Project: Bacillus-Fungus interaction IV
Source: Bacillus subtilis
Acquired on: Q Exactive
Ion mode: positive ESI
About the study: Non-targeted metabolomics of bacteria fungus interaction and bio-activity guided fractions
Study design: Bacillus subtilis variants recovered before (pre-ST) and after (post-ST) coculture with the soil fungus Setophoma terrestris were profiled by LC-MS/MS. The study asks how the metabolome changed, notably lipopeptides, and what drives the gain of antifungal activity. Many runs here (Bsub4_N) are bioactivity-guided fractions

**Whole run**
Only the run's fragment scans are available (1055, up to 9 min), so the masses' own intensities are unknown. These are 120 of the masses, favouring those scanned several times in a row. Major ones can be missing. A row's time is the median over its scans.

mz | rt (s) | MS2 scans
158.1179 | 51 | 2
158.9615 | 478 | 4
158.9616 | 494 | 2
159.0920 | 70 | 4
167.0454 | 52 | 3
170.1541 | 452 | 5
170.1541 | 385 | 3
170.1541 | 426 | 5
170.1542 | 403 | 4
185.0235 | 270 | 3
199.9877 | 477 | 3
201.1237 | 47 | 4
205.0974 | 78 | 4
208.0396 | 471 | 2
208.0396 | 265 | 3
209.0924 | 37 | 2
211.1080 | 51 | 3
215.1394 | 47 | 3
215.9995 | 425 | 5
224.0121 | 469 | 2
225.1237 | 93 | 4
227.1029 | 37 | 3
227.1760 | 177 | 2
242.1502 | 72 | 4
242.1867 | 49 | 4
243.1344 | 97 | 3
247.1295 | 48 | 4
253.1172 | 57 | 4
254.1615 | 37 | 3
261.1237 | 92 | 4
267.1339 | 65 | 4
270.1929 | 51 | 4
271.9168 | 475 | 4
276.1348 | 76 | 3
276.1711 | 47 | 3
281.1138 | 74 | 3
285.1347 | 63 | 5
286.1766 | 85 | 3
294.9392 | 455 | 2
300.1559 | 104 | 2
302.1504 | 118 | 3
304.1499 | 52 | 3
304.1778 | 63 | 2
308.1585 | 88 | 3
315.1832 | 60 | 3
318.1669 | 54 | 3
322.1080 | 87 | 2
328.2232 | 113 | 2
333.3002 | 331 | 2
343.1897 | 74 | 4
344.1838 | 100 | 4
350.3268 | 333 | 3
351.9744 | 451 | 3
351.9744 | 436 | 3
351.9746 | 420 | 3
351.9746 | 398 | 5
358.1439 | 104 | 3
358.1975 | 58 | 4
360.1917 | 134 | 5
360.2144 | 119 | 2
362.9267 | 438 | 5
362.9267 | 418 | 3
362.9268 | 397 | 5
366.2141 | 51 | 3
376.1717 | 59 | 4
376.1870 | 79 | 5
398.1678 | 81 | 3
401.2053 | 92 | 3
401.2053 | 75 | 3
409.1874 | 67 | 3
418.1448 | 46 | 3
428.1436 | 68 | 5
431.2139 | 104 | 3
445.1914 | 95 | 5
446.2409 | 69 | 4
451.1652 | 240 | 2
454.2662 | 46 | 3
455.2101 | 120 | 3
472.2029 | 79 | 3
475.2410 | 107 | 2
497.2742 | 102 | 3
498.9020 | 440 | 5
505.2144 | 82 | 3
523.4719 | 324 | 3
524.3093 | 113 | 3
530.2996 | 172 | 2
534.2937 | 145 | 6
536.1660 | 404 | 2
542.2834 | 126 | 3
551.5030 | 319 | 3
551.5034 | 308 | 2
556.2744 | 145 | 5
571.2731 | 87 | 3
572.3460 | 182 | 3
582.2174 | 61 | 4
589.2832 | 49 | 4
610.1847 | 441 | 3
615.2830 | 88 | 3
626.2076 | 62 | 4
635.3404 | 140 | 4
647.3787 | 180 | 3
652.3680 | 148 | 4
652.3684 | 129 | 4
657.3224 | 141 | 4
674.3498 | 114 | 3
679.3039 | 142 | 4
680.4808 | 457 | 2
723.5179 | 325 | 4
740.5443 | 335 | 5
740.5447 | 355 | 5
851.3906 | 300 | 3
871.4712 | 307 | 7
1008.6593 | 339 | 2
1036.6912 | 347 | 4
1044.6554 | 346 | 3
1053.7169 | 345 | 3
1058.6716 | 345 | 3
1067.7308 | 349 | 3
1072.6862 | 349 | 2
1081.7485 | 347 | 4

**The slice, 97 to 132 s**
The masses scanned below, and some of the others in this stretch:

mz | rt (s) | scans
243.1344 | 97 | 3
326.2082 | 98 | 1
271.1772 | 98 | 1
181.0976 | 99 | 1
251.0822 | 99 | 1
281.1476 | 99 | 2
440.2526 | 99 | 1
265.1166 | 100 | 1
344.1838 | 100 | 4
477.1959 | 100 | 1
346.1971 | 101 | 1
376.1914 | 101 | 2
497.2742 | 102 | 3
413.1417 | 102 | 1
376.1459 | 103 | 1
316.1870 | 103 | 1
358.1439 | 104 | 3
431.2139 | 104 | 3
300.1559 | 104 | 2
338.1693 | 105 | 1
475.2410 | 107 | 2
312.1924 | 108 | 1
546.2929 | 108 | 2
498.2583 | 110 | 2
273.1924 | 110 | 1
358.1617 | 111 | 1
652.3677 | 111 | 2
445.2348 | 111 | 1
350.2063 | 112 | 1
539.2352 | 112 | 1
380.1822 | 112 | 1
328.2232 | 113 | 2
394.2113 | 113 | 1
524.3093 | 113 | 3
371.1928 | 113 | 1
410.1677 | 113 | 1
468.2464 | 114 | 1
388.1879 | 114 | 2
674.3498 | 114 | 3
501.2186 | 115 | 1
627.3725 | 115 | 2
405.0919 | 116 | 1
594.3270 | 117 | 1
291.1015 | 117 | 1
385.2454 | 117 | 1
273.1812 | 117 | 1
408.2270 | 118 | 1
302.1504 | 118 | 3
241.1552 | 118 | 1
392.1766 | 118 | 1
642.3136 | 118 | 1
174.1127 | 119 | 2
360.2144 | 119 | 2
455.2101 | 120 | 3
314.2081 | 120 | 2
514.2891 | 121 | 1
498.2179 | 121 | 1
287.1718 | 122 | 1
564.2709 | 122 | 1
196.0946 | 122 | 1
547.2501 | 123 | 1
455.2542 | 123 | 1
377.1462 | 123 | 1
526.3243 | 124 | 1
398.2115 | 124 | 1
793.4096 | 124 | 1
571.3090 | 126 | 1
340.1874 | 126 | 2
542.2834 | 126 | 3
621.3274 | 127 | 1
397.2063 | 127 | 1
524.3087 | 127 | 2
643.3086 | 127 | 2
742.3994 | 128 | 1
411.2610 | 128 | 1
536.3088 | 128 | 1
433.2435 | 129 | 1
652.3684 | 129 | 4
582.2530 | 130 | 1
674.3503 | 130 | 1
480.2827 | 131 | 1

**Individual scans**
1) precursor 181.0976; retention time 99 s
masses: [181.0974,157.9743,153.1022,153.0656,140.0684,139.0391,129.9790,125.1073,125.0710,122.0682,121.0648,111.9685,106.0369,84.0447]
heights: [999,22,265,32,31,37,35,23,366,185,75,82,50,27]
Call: Ion formula probably C9H13N2O2+. Possibly formed in the source.
Assigned peaks: m/z 84.0447 C4H6NO+ (loss of C5H7NO); m/z 121.0648 C8H9O+ (loss of CH4N2O); m/z 125.0710 C6H9N2O+ (loss of C3H4O); m/z 125.1073 C7H13N2+ (loss of C2O2); m/z 153.0656 C7H9N2O2+ (loss of C2H4); m/z 153.1022 C8H13N2O+ (loss of CO); m/z 181.0974 C9H13N2O2+ precursor

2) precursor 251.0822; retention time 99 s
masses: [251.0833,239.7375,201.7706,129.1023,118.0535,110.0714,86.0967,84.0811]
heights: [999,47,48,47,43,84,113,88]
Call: Likely formula C10H16N2O2S ([M+Na]+, ion C10H16N2NaO2S+). Likely class: Carboxylic acids and derivatives. Another ion of the same compound would help confirm this.
Assigned peaks: m/z 84.0811 C5H10N+ (loss of C5H6NNaO2S); m/z 86.0967 C5H12N+ (loss of C5H4NNaO2S); m/z 118.0535 C7H6N2+•; m/z 129.1023 C6H13N2O+ (loss of C4H3NaOS); m/z 251.0833 C10H16N2NaO2S+ precursor

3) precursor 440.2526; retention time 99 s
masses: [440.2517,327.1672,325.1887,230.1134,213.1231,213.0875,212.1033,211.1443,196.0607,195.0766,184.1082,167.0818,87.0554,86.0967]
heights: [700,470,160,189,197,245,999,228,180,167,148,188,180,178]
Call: Ion formula probably C20H34N5O6+. This scan alone may not settle the call.
Assigned peaks: m/z 86.0967 C5H12N+; m/z 87.0554 C3H7N2O+; m/z 167.0818 C8H11N2O2+; m/z 184.1082 C8H14N3O2+; m/z 195.0766 C9H11N2O3+; m/z 196.0607 C9H10NO4+; m/z 211.1443 C11H19N2O2+; m/z 212.1033 C9H14N3O3+; m/z 213.0875 C9H13N2O4+; m/z 213.1231 C10H17N2O3+; m/z 230.1134 C9H16N3O4+; m/z 327.1672 C14H23N4O5+ (loss of C6H11NO); m/z 440.2517 C20H34N5O6+ precursor

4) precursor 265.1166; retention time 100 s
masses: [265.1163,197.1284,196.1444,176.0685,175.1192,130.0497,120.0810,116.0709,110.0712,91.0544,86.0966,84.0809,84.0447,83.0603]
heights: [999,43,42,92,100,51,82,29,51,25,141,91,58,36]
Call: Likely formula C11H18N2O4 ([M+Na]+, ion C11H18N2NaO4+). Another ion of the same compound would help confirm this.
Assigned peaks: m/z 83.0603 C4H7N2+ (loss of C7H11NaO4); m/z 84.0447 C4H6NO+ (loss of C7H12NNaO3); m/z 84.0809 C5H10N+ (loss of C6H8NNaO4); m/z 86.0966 C5H12N+ (loss of C6H6NNaO4); m/z 91.0544 C7H7+ (loss of C4H11N2NaO4); m/z 116.0709 C5H10NO2+ (loss of C6H8NNaO2); m/z 120.0810 C8H10N+ (loss of C3H8NNaO4); m/z 130.0497 C5H8NO3+ (loss of C6H10NNaO); m/z 176.0685 C8H11NNaO2+ (loss of C3H7NO2); m/z 197.1284 C10H17N2O2+ (loss of CHNaO2); m/z 265.1163 C11H18N2NaO4+ precursor

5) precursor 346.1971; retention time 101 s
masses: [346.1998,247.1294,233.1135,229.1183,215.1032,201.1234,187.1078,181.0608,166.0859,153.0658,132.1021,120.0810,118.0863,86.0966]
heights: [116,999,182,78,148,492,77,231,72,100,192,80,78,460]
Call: Likely formula C15H27N3O6 ([M+H]+, ion C15H28N3O6+). This scan alone may not settle the call.
Assigned peaks: m/z 86.0966 C5H12N+; m/z 118.0863 C5H12NO2+; m/z 120.0810 C8H10N+; m/z 132.1021 C6H14NO2+; m/z 153.0658 C7H9N2O2+ (loss of C8H19NO4); m/z 166.0859 C9H12NO2+ (loss of C6H16N2O4); m/z 181.0608 C8H9N2O3+; m/z 187.1078 C8H15N2O3+ (loss of C7H13NO3); m/z 201.1234 C9H17N2O3+ (loss of C6H11NO3); m/z 215.1032 C9H15N2O4+ (loss of C6H13NO2); m/z 229.1183 C10H17N2O4+ (loss of C5H11NO2); m/z 233.1135 C9H17N2O5+ (loss of C6H11NO); m/z 247.1294 C10H19N2O5+ (loss of C5H9NO); m/z 346.1998 C15H28N3O6+ precursor

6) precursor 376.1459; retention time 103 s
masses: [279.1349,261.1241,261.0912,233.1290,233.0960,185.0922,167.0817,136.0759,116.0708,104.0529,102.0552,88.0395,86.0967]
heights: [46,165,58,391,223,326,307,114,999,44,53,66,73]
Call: Fragments with one fitting formula: 167.0817 C8H11N2O2+, 136.0759 C8H10NO+, 116.0708 C5H10NO2+, 102.0552 C4H8NO2+, 88.0395 C3H6NO2+, 86.0967 C5H12N+.

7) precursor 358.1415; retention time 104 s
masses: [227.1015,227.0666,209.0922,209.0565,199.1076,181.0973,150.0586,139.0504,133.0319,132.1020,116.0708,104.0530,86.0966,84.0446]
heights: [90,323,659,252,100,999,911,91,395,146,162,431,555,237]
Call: Ion formula probably C15H24N3O5S+. This scan alone may not settle the call.
Ranked candidates for C15H25N3O6S [M+H-H2O]+: Glu-Pro-Met, CSCCC(NC(=O)C1CCCN1C(=O)C(N)CCC(=O)O)C(=O)O (0.13); none of these (0.87)
Assigned peaks: m/z 84.0446 C4H6NO+; m/z 86.0966 C5H12N+; m/z 104.0530 C4H10NS+; m/z 116.0708 C5H10NO2+; m/z 132.1020 C6H14NO2+; m/z 133.0319 C5H9O2S+; m/z 139.0504 C6H7N2O2+; m/z 150.0586 C5H12NO2S+; m/z 181.0973 C9H13N2O2+ (loss of C6H11NO3S); m/z 199.1076 C9H15N2O3+ (loss of C6H9NO2S); m/z 209.0565 C9H9N2O4+ (loss of C6H15NOS); m/z 209.0922 C10H13N2O3+ (loss of C5H11NO2S); m/z 227.0666 C9H11N2O5+ (loss of C6H13NS)

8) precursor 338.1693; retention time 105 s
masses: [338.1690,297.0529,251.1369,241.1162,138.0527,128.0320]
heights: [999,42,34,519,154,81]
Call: Likely formula C14H25N3O5 ([M+Na]+, ion C14H25N3NaO5+). Likely class: Carboxylic acids and derivatives.
Ranked candidates for C14H25N3O5 [M+Na]+: Ser-Ile-Pro, CCC(C)C(NC(=O)C(N)CO)C(=O)N1CCCC1C(=O)O (0.09); Ser-Leu-Pro, CC(C)CC(NC(=O)C(N)CO)C(=O)N1CCCC1C(=O)O (0.04); none of these (0.87)
Assigned peaks: m/z 128.0320 C3H7NNaO3+; m/z 138.0527 C5H9NNaO2+; m/z 241.1162 C9H18N2NaO4+ (loss of C5H7NO); m/z 251.1369 C11H20N2NaO3+ (loss of C3H5NO2); m/z 338.1690 C14H25N3NaO5+ precursor

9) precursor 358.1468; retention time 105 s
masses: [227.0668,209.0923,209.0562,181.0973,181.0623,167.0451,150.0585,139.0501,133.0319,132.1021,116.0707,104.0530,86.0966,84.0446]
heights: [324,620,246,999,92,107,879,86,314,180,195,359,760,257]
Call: Fragments with one fitting formula: 139.0501 C6H7N2O2+, 132.1021 C6H14NO2+, 116.0707 C5H10NO2+, 86.0966 C5H12N+, 84.0446 C4H6NO+. Possible markers: 86.0966 (leucine or isoleucine immonium), 84.0446 (glutamate or glutamine fragment).

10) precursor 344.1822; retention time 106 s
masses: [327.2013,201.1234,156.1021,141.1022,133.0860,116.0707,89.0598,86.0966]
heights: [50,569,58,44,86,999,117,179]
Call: Likely formula C15H25N3O6 ([M+H]+, ion C15H26N3O6+).
Ranked candidates for C15H25N3O6 [M+H]+: Asp-Ile-Pro, CCC(C)C(NC(=O)C(N)CC(=O)O)C(=O)N1CCCC1C(=O)O (0.18); Asp-Leu-Pro, CC(C)CC(NC(=O)C(N)CC(=O)O)C(=O)N1CCCC1C(=O)O (0.06); none of these (0.76)
Assigned peaks: m/z 86.0966 C5H12N+; m/z 89.0598 C4H9O2+; m/z 116.0707 C5H10NO2+; m/z 133.0860 C6H13O3+; m/z 141.1022 C7H13N2O+; m/z 156.1021 C8H14NO2+ (loss of C7H12N2O4); m/z 201.1234 C9H17N2O3+ (loss of C6H9NO3)

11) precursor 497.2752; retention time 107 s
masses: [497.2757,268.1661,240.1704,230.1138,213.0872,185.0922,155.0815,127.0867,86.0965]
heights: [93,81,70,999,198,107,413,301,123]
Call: Tentatively CCC(C)C(NC(=O)C1CCCN1C(=O)CN)C(=O)N1CCCC1C(=O)NC(CC(N)=O)C(=O)O or a related isomer (C22H36N6O7, [M+H]+). Likely class: Polypeptides.
Assigned peaks: m/z 86.0965 C5H12N+; m/z 127.0867 C6H11N2O+; m/z 155.0815 C7H11N2O2+; m/z 185.0922 C8H13N2O3+; m/z 213.0872 C9H13N2O4+; m/z 230.1138 C9H16N3O4+; m/z 240.1704 C12H22N3O2+; m/z 268.1661 C13H22N3O3+; m/z 497.2757 C22H37N6O7+ precursor

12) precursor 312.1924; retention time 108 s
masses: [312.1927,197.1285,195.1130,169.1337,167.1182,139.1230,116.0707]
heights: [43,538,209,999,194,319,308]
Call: Ion formula probably C15H26N3O4+.
Assigned peaks: m/z 116.0707 C5H10NO2+ (loss of C10H16N2O2); m/z 139.1230 C8H15N2+ (loss of C7H11NO4); m/z 167.1182 C9H15N2O+ (loss of C6H11NO3); m/z 169.1337 C9H17N2O+ (loss of C6H9NO3); m/z 195.1130 C10H15N2O2+ (loss of C5H11NO2); m/z 197.1285 C10H17N2O2+ (loss of C5H9NO2); m/z 312.1927 C15H26N3O4+ precursor

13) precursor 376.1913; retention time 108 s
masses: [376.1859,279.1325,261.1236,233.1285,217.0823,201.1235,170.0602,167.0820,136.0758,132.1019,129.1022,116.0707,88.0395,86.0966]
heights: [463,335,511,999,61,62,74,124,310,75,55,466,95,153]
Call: Ion formula probably C16H30N3O5S+.
Assigned peaks: m/z 86.0966 C5H12N+; m/z 88.0395 C3H6NO2+; m/z 116.0707 C5H10NO2+; m/z 129.1022 C6H13N2O+; m/z 132.1019 C6H14NO2+; m/z 136.0758 C8H10NO+; m/z 167.0820 C8H11N2O2+; m/z 201.1235 C9H17N2O3+ (loss of C7H13NO2S); m/z 217.0823 C8H13N2O5+ (loss of C8H17NS); m/z 233.1285 C13H17N2O2+; m/z 261.1236 C14H17N2O3+

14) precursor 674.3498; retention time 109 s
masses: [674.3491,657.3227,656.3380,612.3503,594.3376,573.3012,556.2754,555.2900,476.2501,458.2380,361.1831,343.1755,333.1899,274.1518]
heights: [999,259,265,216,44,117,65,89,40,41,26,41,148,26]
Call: Ion formula probably C30H49N7NaO9+.
Assigned peaks: m/z 555.2900 C26H40N6NaO6+ (loss of C4H9NO3); m/z 612.3503 C29H47N7NaO6+ (loss of CH2O3); m/z 656.3380 C30H47N7NaO8+ (loss of H2O); m/z 657.3227 C30H46N6NaO9+ (loss of NH3); m/z 674.3491 C30H49N7NaO9+ precursor

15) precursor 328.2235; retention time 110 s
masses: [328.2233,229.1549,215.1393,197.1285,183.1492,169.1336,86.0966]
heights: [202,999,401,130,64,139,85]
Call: Likely formula C16H29N3O4 ([M+H]+, ion C16H30N3O4+).
Ranked candidates for C16H29N3O4 [M+H]+: Ile-Pro-Val, CCC(C)C(N)C(=O)N1CCCC1C(=O)NC(C(=O)O)C(C)C (0.28); Leu-Pro-Val, CC(C)CC(N)C(=O)N1CCCC1C(=O)NC(C(=O)O)C(C)C (0.14); Diprotin B, CC(C)CC(NC(=O)C1CCCN1C(=O)C(N)C(C)C)C(=O)O (0.08); CCC(C)C(NC(=O)C1CCCN1C(=O)C(N)C(C)C)C(=O)O (0.06); none of these (0.44)
Assigned peaks: m/z 86.0966 C5H12N+; m/z 169.1336 C9H17N2O+ (loss of C7H13NO3); m/z 183.1492 C10H19N2O+ (loss of C6H11NO3); m/z 197.1285 C10H17N2O2+ (loss of C6H13NO2); m/z 215.1393 C10H19N2O3+ (loss of C6H11NO); m/z 229.1549 C11H21N2O3+ (loss of C5H9NO); m/z 328.2233 C16H30N3O4+ precursor

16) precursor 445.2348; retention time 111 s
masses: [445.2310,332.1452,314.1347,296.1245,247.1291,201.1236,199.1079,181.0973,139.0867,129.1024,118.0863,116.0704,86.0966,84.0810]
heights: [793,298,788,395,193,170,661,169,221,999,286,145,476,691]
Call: Fragments with one fitting formula: 139.0867 C7H11N2O+, 129.1024 C6H13N2O+, 118.0863 C5H12NO2+, 116.0704 C5H10NO2+, 86.0966 C5H12N+, 84.0810 C5H10N+. Possible markers: 86.0966 (leucine or isoleucine immonium), 84.0810 (lysine or pipecolate immonium).

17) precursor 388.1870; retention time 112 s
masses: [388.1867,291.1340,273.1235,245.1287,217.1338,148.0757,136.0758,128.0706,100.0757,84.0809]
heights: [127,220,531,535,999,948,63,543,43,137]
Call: Ion formula probably C20H26N3O5+. Likely class: Carboxylic acids and derivatives.
Assigned peaks: m/z 84.0809 C5H10N+; m/z 100.0757 C5H10NO+; m/z 128.0706 C6H10NO2+; m/z 136.0758 C8H10NO+; m/z 148.0757 C9H10NO+; m/z 217.1338 C13H17N2O+ (loss of C7H9NO4); m/z 245.1287 C14H17N2O2+ (loss of C6H9NO3); m/z 273.1235 C15H17N2O3+ (loss of C5H9NO2); m/z 291.1340 C15H19N2O4+ (loss of C5H7NO); m/z 388.1867 C20H26N3O5+ precursor

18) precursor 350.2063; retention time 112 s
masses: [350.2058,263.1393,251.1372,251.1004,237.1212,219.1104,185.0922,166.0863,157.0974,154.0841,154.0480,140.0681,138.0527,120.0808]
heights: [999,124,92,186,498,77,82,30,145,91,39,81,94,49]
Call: Comes out with scan 15, and together they fit one molecule, C16H29N3O4, as [M+H]+ there and [M+Na]+ here. That would make the ion C16H29N3NaO4+.
Assigned peaks: m/z 120.0808 C8H10N+; m/z 138.0527 C5H9NNaO2+; m/z 140.0681 C5H11NNaO2+; m/z 154.0480 C5H9NNaO3+ (loss of C11H20N2O); m/z 154.0841 C6H13NNaO2+ (loss of C10H16N2O2); m/z 157.0974 C7H13N2O2+ (loss of C9H16NNaO2); m/z 166.0863 C9H12NO2+ (loss of C7H17N2NaO2); m/z 185.0922 C8H13N2O3+ (loss of C8H16NNaO); m/z 219.1104 C10H16N2NaO2+ (loss of C6H13NO2); m/z 237.1212 C10H18N2NaO3+ (loss of C6H11NO); m/z 251.1004 C10H16N2NaO4+ (loss of C6H13N); m/z 251.1372 C11H20N2NaO3+ (loss of C5H9NO); m/z 263.1393 C14H19N2O3+; m/z 350.2058 C16H29N3NaO4+ precursor

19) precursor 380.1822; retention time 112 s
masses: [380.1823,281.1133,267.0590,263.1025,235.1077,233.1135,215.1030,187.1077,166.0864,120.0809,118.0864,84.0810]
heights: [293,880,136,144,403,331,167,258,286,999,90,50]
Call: Likely formula C18H25N3O6 ([M+H]+, ion C18H26N3O6+).
Ranked candidates for C18H25N3O6 [M+H]+: Phe-Asp-Val, CC(C)C(NC(=O)C(CC(=O)O)NC(=O)C(N)Cc1ccccc1)C(=O)O (0.16); Val-Asp-Phe, CC(C)C(N)C(=O)NC(CC(=O)O)C(=O)NC(Cc1ccccc1)C(=O)O (0.08); none of these (0.76)
Assigned peaks: m/z 84.0810 C5H10N+; m/z 118.0864 C5H12NO2+; m/z 120.0809 C8H10N+; m/z 166.0864 C9H12NO2+; m/z 187.1077 C8H15N2O3+ (loss of C10H11NO3); m/z 215.1030 C9H15N2O4+ (loss of C9H11NO2); m/z 233.1135 C9H17N2O5+ (loss of C9H9NO); m/z 235.1077 C12H15N2O3+ (loss of C6H11NO3); m/z 263.1025 C13H15N2O4+ (loss of C5H11NO2); m/z 281.1133 C13H17N2O5+ (loss of C5H9NO); m/z 380.1823 C18H26N3O6+ precursor

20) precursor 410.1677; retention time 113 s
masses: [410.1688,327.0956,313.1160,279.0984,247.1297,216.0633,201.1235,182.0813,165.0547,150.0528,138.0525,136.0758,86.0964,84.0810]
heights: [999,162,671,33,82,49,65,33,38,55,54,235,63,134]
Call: Fragments with one fitting formula: 136.0758 C8H10NO+, 86.0964 C5H12N+, 84.0810 C5H10N+. Possible markers: 136.0758 (tyrosine immonium), 84.0810 (lysine or pipecolate immonium).

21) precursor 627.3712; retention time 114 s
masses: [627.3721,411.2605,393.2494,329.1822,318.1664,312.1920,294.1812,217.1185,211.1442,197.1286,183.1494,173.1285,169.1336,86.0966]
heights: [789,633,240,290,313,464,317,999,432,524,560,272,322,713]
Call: Tentatively CCC(C)C(NC(=O)C1CCCN1C(=O)C(N)C(C)C)C(=O)NC(C(=O)N1CCCC1C(=O)NC(C(=O)O)C(C)O)C(C)O or a related isomer (C29H50N6O9, [M+H]+). Likely class: Polypeptides.
Ranked candidates for C29H50N6O9 [M+H]+: CCC(C)C(NC(=O)C1CCCN1C(=O)C(N)C(C)C)C(=O)NC(C(=O)N1CCCC1C(=O)NC(C(=O)O)C(C)O)C(C)O (0.26); CC(C)CC(NC(=O)C1CCCN1C(=O)C(N)C(C)C)C(=O)NC(C(=O)N1CCCC1C(=O)NC(C(=O)O)C(C)O)C(C)O (in silico) (0.06); none of these (0.68)
Assigned peaks: m/z 86.0966 C5H12N+; m/z 169.1336 C9H17N2O+; m/z 173.1285 C8H17N2O2+; m/z 183.1494 C10H19N2O+; m/z 197.1286 C10H17N2O2+; m/z 211.1442 C11H19N2O2+; m/z 217.1185 C9H17N2O4+; m/z 294.1812 C15H24N3O3+; m/z 312.1920 C15H26N3O4+; m/z 318.1664 C13H24N3O6+; m/z 627.3721 C29H51N6O9+ precursor

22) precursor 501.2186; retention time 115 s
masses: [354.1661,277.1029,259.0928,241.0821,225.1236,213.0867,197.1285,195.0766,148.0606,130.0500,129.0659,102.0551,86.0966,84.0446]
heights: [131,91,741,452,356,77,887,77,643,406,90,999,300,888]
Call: Likely formula C21H32N4O10 ([M+H]+, ion C21H33N4O10+).
Ranked candidates for C21H32N4O10 [M+H]+: CC(C)CC(NC(=O)C1CCC(=O)N1)C(=O)NC(CCC(=O)O)C(=O)NC(CCC(=O)O)C(=O)O (in silico) (0.13); CCC(C)C(NC(=O)C1CCC(=O)N1)C(=O)NC(CCC(=O)O)C(=O)NC(CCC(=O)O)C(=O)O (in silico) (0.05); none of these (0.82)
Assigned peaks: m/z 84.0446 C4H6NO+; m/z 86.0966 C5H12N+; m/z 102.0551 C4H8NO2+; m/z 129.0659 C5H9N2O2+; m/z 130.0500 C5H8NO3+; m/z 148.0606 C5H10NO4+; m/z 195.0766 C9H11N2O3+; m/z 197.1285 C10H17N2O2+; m/z 213.0867 C9H13N2O4+; m/z 225.1236 C11H17N2O3+; m/z 241.0821 C10H13N2O5+; m/z 259.0928 C10H15N2O6+; m/z 277.1029 C10H17N2O7+; m/z 354.1661 C16H24N3O6+ (loss of C5H9NO4)

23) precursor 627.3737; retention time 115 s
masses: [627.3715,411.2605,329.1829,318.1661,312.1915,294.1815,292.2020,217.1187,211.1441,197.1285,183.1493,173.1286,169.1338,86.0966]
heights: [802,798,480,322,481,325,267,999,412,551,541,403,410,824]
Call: Tentatively CCC(C)C(NC(=O)C1CCCN1C(=O)C(N)C(C)C)C(=O)NC(C(=O)N1CCCC1C(=O)NC(C(=O)O)C(C)O)C(C)O or a related isomer (C29H50N6O9, [M+H]+). Likely class: Polypeptides.
Ranked candidates for C29H50N6O9 [M+H]+: CCC(C)C(NC(=O)C1CCCN1C(=O)C(N)C(C)C)C(=O)NC(C(=O)N1CCCC1C(=O)NC(C(=O)O)C(C)O)C(C)O (0.26); CC(C)CC(NC(=O)C1CCCN1C(=O)C(N)C(C)C)C(=O)NC(C(=O)N1CCCC1C(=O)NC(C(=O)O)C(C)O)C(C)O (in silico) (0.06); none of these (0.68)
Assigned peaks: m/z 86.0966 C5H12N+; m/z 169.1338 C9H17N2O+; m/z 173.1286 C8H17N2O2+; m/z 183.1493 C10H19N2O+; m/z 197.1285 C10H17N2O2+; m/z 211.1441 C11H19N2O2+; m/z 217.1187 C9H17N2O4+; m/z 292.2020 C16H26N3O2+; m/z 294.1815 C15H24N3O3+; m/z 312.1915 C15H26N3O4+; m/z 318.1661 C13H24N3O6+; m/z 329.1829 C14H25N4O5+; m/z 627.3715 C29H51N6O9+ precursor

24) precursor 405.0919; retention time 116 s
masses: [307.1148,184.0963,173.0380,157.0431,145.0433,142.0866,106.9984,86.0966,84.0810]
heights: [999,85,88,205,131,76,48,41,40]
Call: Likely CSSCCNC(=O)CCNC(=O)C(O)C(C)(C)COP(=O)(O)O (C12H25N2O7PS2, [M+H]+).
Ranked candidates for C12H25N2O7PS2 [M+H]+: CSSCCNC(=O)CCNC(=O)C(O)C(C)(C)COP(=O)(O)O (0.74); none of these (0.26)
Assigned peaks: m/z 84.0810 C5H10N+; m/z 86.0966 C5H12N+; m/z 142.0866 C7H12NO2+; m/z 145.0433 C5H9N2OS+; m/z 157.0431 C6H9N2OS+; m/z 173.0380 C6H9N2O2S+; m/z 184.0963 C9H14NO3+; m/z 307.1148 C12H23N2O3S2+ (loss of H3PO4)

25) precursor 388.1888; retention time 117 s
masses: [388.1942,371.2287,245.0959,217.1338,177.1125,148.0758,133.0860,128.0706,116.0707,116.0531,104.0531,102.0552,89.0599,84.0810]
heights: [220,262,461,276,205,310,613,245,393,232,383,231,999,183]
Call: Ion formula probably C20H26N3O5+. This scan alone may not settle the call.
Assigned peaks: m/z 84.0810 C5H10N+; m/z 102.0552 C4H8NO2+; m/z 116.0707 C5H10NO2+; m/z 128.0706 C6H10NO2+; m/z 148.0758 C9H10NO+; m/z 217.1338 C13H17N2O+ (loss of C7H9NO4); m/z 245.0959 C18H13O+

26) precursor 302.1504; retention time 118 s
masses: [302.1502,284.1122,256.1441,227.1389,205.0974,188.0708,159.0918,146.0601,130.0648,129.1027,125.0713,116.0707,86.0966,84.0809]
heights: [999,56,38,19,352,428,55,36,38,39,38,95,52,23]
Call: Tentatively prolyltryptophan, O=C(O)C(Cc1c[nH]c2ccccc12)NC(=O)C1CCCN1 or a related isomer (C16H19N3O3, [M+H]+). Likely class: Carboxylic acids and derivatives.
Assigned peaks: m/z 84.0809 C5H10N+; m/z 86.0966 C5H12N+; m/z 116.0707 C5H10NO2+ (loss of C11H10N2O); m/z 125.0713 C6H9N2O+ (loss of C10H11NO2); m/z 129.1027 C6H13N2O+ (loss of C10H7NO2); m/z 130.0648 C9H8N+ (loss of C7H12N2O3); m/z 146.0601 C9H8NO+ (loss of C7H12N2O2); m/z 159.0918 C10H11N2+ (loss of C6H9NO3); m/z 188.0708 C11H10NO2+ (loss of C5H10N2O); m/z 205.0974 C11H13N2O2+ (loss of C5H7NO); m/z 256.1441 C15H18N3O+ (loss of CH2O2); m/z 302.1502 C16H20N3O3+ precursor

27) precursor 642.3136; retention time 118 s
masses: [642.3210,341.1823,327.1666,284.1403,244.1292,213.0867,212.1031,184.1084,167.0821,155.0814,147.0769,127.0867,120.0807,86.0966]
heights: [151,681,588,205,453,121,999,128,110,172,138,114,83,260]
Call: Fragments with one fitting formula: 167.0821 C8H11N2O2+, 147.0769 C5H11N2O3+, 127.0867 C6H11N2O+, 120.0807 C8H10N+, 86.0966 C5H12N+. Possible markers: 86.0966 (leucine or isoleucine immonium).

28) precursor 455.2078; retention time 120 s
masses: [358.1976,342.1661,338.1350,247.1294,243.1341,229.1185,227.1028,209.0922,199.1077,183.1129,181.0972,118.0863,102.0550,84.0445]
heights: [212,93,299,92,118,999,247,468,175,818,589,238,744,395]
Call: Fragments with one fitting formula: 118.0863 C5H12NO2+, 102.0550 C4H8NO2+, 84.0445 C4H6NO+. Possible markers: 84.0445 (glutamate or glutamine fragment).

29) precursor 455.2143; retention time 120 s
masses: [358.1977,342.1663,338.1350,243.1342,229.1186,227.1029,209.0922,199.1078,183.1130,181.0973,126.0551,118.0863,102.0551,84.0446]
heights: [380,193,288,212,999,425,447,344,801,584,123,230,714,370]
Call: Ion formula probably C20H31N4O8+.
Ranked candidates for C20H32N4O9 [M+H-H2O]+: CC(C)C(NC(=O)C(CCC(=O)O)NC(=O)C1CCCN1C(=O)C(N)CCC(=O)O)C(=O)O (in silico) (0.12); none of these (0.88)
Assigned peaks: m/z 84.0446 C4H6NO+; m/z 102.0551 C4H8NO2+; m/z 118.0863 C5H12NO2+; m/z 126.0551 C6H8NO2+; m/z 181.0973 C9H13N2O2+; m/z 183.1130 C9H15N2O2+; m/z 199.1078 C9H15N2O3+; m/z 209.0922 C10H13N2O3+; m/z 227.1029 C10H15N2O4+; m/z 229.1186 C10H17N2O4+; m/z 243.1342 C11H19N2O4+; m/z 338.1350 C15H20N3O6+ (loss of C5H11NO2); m/z 342.1663 C15H24N3O6+ (loss of C5H7NO2); m/z 358.1977 C16H28N3O6+ (loss of C4H3NO2)

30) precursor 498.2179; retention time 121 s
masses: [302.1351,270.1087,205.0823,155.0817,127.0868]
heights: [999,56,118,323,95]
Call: Fragments with one fitting formula: 155.0817 C7H11N2O2+, 127.0868 C6H11N2O+.

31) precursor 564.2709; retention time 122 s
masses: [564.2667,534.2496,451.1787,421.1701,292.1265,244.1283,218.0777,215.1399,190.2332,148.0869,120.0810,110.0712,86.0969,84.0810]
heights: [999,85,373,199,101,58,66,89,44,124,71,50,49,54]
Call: Fragments with one fitting formula: 148.0869 C8H10N3+, 120.0810 C8H10N+, 110.0712 C5H8N3+, 86.0969 C5H12N+, 84.0810 C5H10N+. Possible markers: 120.0810 (phenylalanine immonium).

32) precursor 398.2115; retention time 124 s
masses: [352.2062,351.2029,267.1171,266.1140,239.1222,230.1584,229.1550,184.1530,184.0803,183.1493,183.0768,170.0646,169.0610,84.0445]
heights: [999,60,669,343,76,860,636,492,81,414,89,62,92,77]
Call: The ion is C18H29N4O6+. The selected precursor is its M+1 isotope peak.

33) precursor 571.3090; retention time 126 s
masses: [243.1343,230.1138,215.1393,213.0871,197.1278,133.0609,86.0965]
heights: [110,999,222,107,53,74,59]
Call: Tentatively CCC(C)C(NC(=O)C(N)CCC(=O)O)C(=O)NC(C(=O)N1CCCC1C(=O)NC(CC(N)=O)C(=O)O)C(C)C or a related isomer (C25H42N6O9, [M+H]+). Likely class: Polypeptides.
Ranked candidates for C25H42N6O9 [M+H]+: CCC(C)C(NC(=O)C(N)CCC(=O)O)C(=O)NC(C(=O)N1CCCC1C(=O)NC(CC(N)=O)C(=O)O)C(C)C (0.28); none of these (0.72)
Assigned peaks: m/z 86.0965 C5H12N+; m/z 133.0609 C4H9N2O3+; m/z 197.1278 C10H17N2O2+; m/z 213.0871 C9H13N2O4+; m/z 215.1393 C10H19N2O3+; m/z 230.1138 C9H16N3O4+; m/z 243.1343 C11H19N2O4+

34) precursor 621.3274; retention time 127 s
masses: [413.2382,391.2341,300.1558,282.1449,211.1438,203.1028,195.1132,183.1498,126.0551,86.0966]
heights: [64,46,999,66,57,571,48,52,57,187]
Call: Fragments with one fitting formula: 126.0551 C6H8NO2+, 86.0966 C5H12N+. Possible markers: 86.0966 (leucine or isoleucine immonium).

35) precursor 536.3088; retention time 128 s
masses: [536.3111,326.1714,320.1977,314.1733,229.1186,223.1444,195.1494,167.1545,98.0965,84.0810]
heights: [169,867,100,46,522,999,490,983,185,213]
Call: Ion formula probably C26H42N5O7+.
Assigned peaks: m/z 84.0810 C5H10N+; m/z 98.0965 C6H12N+; m/z 167.1545 C10H19N2+; m/z 195.1494 C11H19N2O+; m/z 223.1444 C12H19N2O2+; m/z 229.1186 C10H17N2O4+; m/z 320.1977 C17H26N3O3+; m/z 326.1714 C15H24N3O5+; m/z 536.3111 C26H42N5O7+ precursor

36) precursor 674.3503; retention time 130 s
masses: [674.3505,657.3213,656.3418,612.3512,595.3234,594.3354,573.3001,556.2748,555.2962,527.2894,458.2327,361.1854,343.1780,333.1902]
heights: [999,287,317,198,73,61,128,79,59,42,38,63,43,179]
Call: Ion formula probably C30H49N7NaO9+.
Assigned peaks: m/z 527.2894 C28H39N4O6+; m/z 573.3001 C26H42N6NaO7+ (loss of C4H7NO2); m/z 595.3234 C29H44N6NaO6+ (loss of CH5NO3); m/z 612.3512 C29H47N7NaO6+ (loss of CH2O3); m/z 657.3213 C30H46N6NaO9+ (loss of NH3); m/z 674.3505 C30H49N7NaO9+ precursor

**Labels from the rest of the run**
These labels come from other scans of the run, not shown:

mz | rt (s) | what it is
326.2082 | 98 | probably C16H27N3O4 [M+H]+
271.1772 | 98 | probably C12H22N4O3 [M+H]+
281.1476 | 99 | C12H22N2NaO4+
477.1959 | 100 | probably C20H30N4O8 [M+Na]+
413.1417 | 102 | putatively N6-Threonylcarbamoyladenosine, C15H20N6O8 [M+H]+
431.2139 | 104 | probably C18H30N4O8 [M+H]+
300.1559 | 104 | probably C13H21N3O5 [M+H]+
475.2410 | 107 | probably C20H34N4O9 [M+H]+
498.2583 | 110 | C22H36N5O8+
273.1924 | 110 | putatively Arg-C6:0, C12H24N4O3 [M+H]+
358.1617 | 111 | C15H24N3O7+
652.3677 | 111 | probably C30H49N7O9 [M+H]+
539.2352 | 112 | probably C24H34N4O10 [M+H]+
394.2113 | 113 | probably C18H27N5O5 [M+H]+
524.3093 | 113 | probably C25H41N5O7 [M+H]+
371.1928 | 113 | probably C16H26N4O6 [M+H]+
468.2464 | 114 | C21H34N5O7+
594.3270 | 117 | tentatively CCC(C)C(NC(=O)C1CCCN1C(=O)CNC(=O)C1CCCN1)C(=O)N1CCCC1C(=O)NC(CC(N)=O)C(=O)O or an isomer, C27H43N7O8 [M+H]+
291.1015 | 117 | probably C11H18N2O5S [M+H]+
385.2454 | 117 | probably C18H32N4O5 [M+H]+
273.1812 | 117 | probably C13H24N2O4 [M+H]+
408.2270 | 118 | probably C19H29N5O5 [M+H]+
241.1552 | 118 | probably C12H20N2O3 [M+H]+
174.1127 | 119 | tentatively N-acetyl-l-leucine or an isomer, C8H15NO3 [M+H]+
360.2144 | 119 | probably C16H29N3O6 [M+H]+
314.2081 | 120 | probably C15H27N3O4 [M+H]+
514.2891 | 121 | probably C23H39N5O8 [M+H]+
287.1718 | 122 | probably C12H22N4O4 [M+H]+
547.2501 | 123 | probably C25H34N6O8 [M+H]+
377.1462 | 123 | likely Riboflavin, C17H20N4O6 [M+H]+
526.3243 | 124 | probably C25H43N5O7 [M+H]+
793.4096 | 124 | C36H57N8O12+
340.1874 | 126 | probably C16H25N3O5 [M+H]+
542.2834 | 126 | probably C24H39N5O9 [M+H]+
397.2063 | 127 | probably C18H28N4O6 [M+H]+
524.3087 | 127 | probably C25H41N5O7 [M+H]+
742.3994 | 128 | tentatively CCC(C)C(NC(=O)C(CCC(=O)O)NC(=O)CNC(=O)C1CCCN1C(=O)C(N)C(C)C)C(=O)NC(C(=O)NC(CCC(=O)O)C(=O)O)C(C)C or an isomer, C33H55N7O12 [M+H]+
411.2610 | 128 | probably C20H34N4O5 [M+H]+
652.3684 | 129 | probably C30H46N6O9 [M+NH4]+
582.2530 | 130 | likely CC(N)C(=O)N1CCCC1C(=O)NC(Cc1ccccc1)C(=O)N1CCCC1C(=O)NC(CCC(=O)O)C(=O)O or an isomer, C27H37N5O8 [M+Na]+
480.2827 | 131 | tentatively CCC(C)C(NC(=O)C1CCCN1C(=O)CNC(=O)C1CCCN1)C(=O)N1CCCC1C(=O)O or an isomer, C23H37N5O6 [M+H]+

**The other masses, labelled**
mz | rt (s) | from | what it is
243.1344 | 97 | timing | probably [M+H]+ of the molecule that gives 265.1166 (C11H18N2O4)
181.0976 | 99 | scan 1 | tentatively C9H13N2O2+
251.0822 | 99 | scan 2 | probably C10H16N2O2S [M+Na]+
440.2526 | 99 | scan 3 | tentatively C20H34N5O6+
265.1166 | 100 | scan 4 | probably C11H18N2O4 [M+Na]+
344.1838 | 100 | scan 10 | probably C15H25N3O6 [M+H]+
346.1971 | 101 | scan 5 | probably C15H27N3O6 [M+H]+
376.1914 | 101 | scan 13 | tentatively C16H30N3O5S+
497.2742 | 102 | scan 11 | tentatively CCC(C)C(NC(=O)C1CCCN1C(=O)CN)C(=O)N1CCCC1C(=O)NC(CC(N)=O)C(=O)O or an isomer, C22H36N6O7 [M+H]+
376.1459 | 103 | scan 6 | unassigned
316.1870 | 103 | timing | probably [M+H]+ of the molecule that gives 338.1693 (C14H25N3O5)
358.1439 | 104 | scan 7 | tentatively C15H24N3O5S+
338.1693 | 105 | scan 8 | probably C14H25N3O5 [M+Na]+
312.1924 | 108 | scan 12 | tentatively C15H26N3O4+
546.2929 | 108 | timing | probably [M+Na]+ of the molecule that gives 524.3093 (C25H41N5O7)
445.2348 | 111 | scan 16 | unassigned
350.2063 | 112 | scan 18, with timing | probably [M+Na]+ of the molecule that gives 328.2232 (C16H29N3O4)
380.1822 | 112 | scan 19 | probably C18H25N3O6 [M+H]+
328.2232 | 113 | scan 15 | probably C16H29N3O4 [M+H]+
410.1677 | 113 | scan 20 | unassigned
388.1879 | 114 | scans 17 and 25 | tentatively C20H26N3O5+
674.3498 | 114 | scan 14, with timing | probably [M+Na]+ of the molecule that gives 652.3677 (C30H49N7O9)
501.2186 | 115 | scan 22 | probably C21H32N4O10 [M+H]+
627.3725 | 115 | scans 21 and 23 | tentatively CCC(C)C(NC(=O)C1CCCN1C(=O)C(N)C(C)C)C(=O)NC(C(=O)N1CCCC1C(=O)NC(C(=O)O)C(C)O)C(C)O or an isomer, C29H50N6O9 [M+H]+
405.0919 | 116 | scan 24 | likely CSSCCNC(=O)CCNC(=O)C(O)C(C)(C)COP(=O)(O)O, C12H25N2O7PS2 [M+H]+
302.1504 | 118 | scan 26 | tentatively prolyltryptophan or an isomer, C16H19N3O3 [M+H]+
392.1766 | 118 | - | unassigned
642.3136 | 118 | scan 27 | unassigned
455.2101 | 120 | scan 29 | tentatively C20H31N4O8+
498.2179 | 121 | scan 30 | unassigned
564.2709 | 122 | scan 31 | unassigned
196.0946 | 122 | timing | probably [M+Na]+ of the molecule that gives 174.1127 (tentatively N-acetyl-l-leucine or an isomer)
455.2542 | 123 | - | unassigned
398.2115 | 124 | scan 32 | perhaps an isotope peak of C18H29N4O6+
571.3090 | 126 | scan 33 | tentatively CCC(C)C(NC(=O)C(N)CCC(=O)O)C(=O)NC(C(=O)N1CCCC1C(=O)NC(CC(N)=O)C(=O)O)C(C)C or an isomer, C25H42N6O9 [M+H]+
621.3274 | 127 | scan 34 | unassigned
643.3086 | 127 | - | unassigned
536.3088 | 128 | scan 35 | tentatively C26H42N5O7+
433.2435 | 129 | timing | probably [M+Na]+ of the molecule that gives 411.2610 (C20H34N4O5)
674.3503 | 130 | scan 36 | tentatively C30H49N7NaO9+

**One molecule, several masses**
- At 100 s, 2 masses probably come from one molecule, C11H18N2O4: 265.1166 [M+Na]+ and 243.1344 [M+H]+.
- At 105 s, 2 masses probably come from one molecule, C14H25N3O5: 338.1693 [M+Na]+ and 316.1870 [M+H]+.
- At 111 s, 2 masses probably come from one molecule, C30H49N7O9: 652.3677 [M+H]+ and 674.3498 [M+Na]+.
- At 113 s, 2 masses probably come from one molecule, C16H29N3O4: 328.2232 [M+H]+ and 350.2063 [M+Na]+.
- At 113 s, 2 masses probably come from one molecule, C25H41N5O7: 524.3093 [M+H]+ and 546.2929 [M+Na]+.
- At 119 s, 2 masses probably come from one molecule, tentatively N-acetyl-l-leucine or an isomer (C8H15NO3): 174.1127 [M+H]+ and 196.0946 [M+Na]+.
- At 128 s, 2 masses probably come from one molecule, C20H34N4O5: 411.2610 [M+H]+ and 433.2435 [M+Na]+.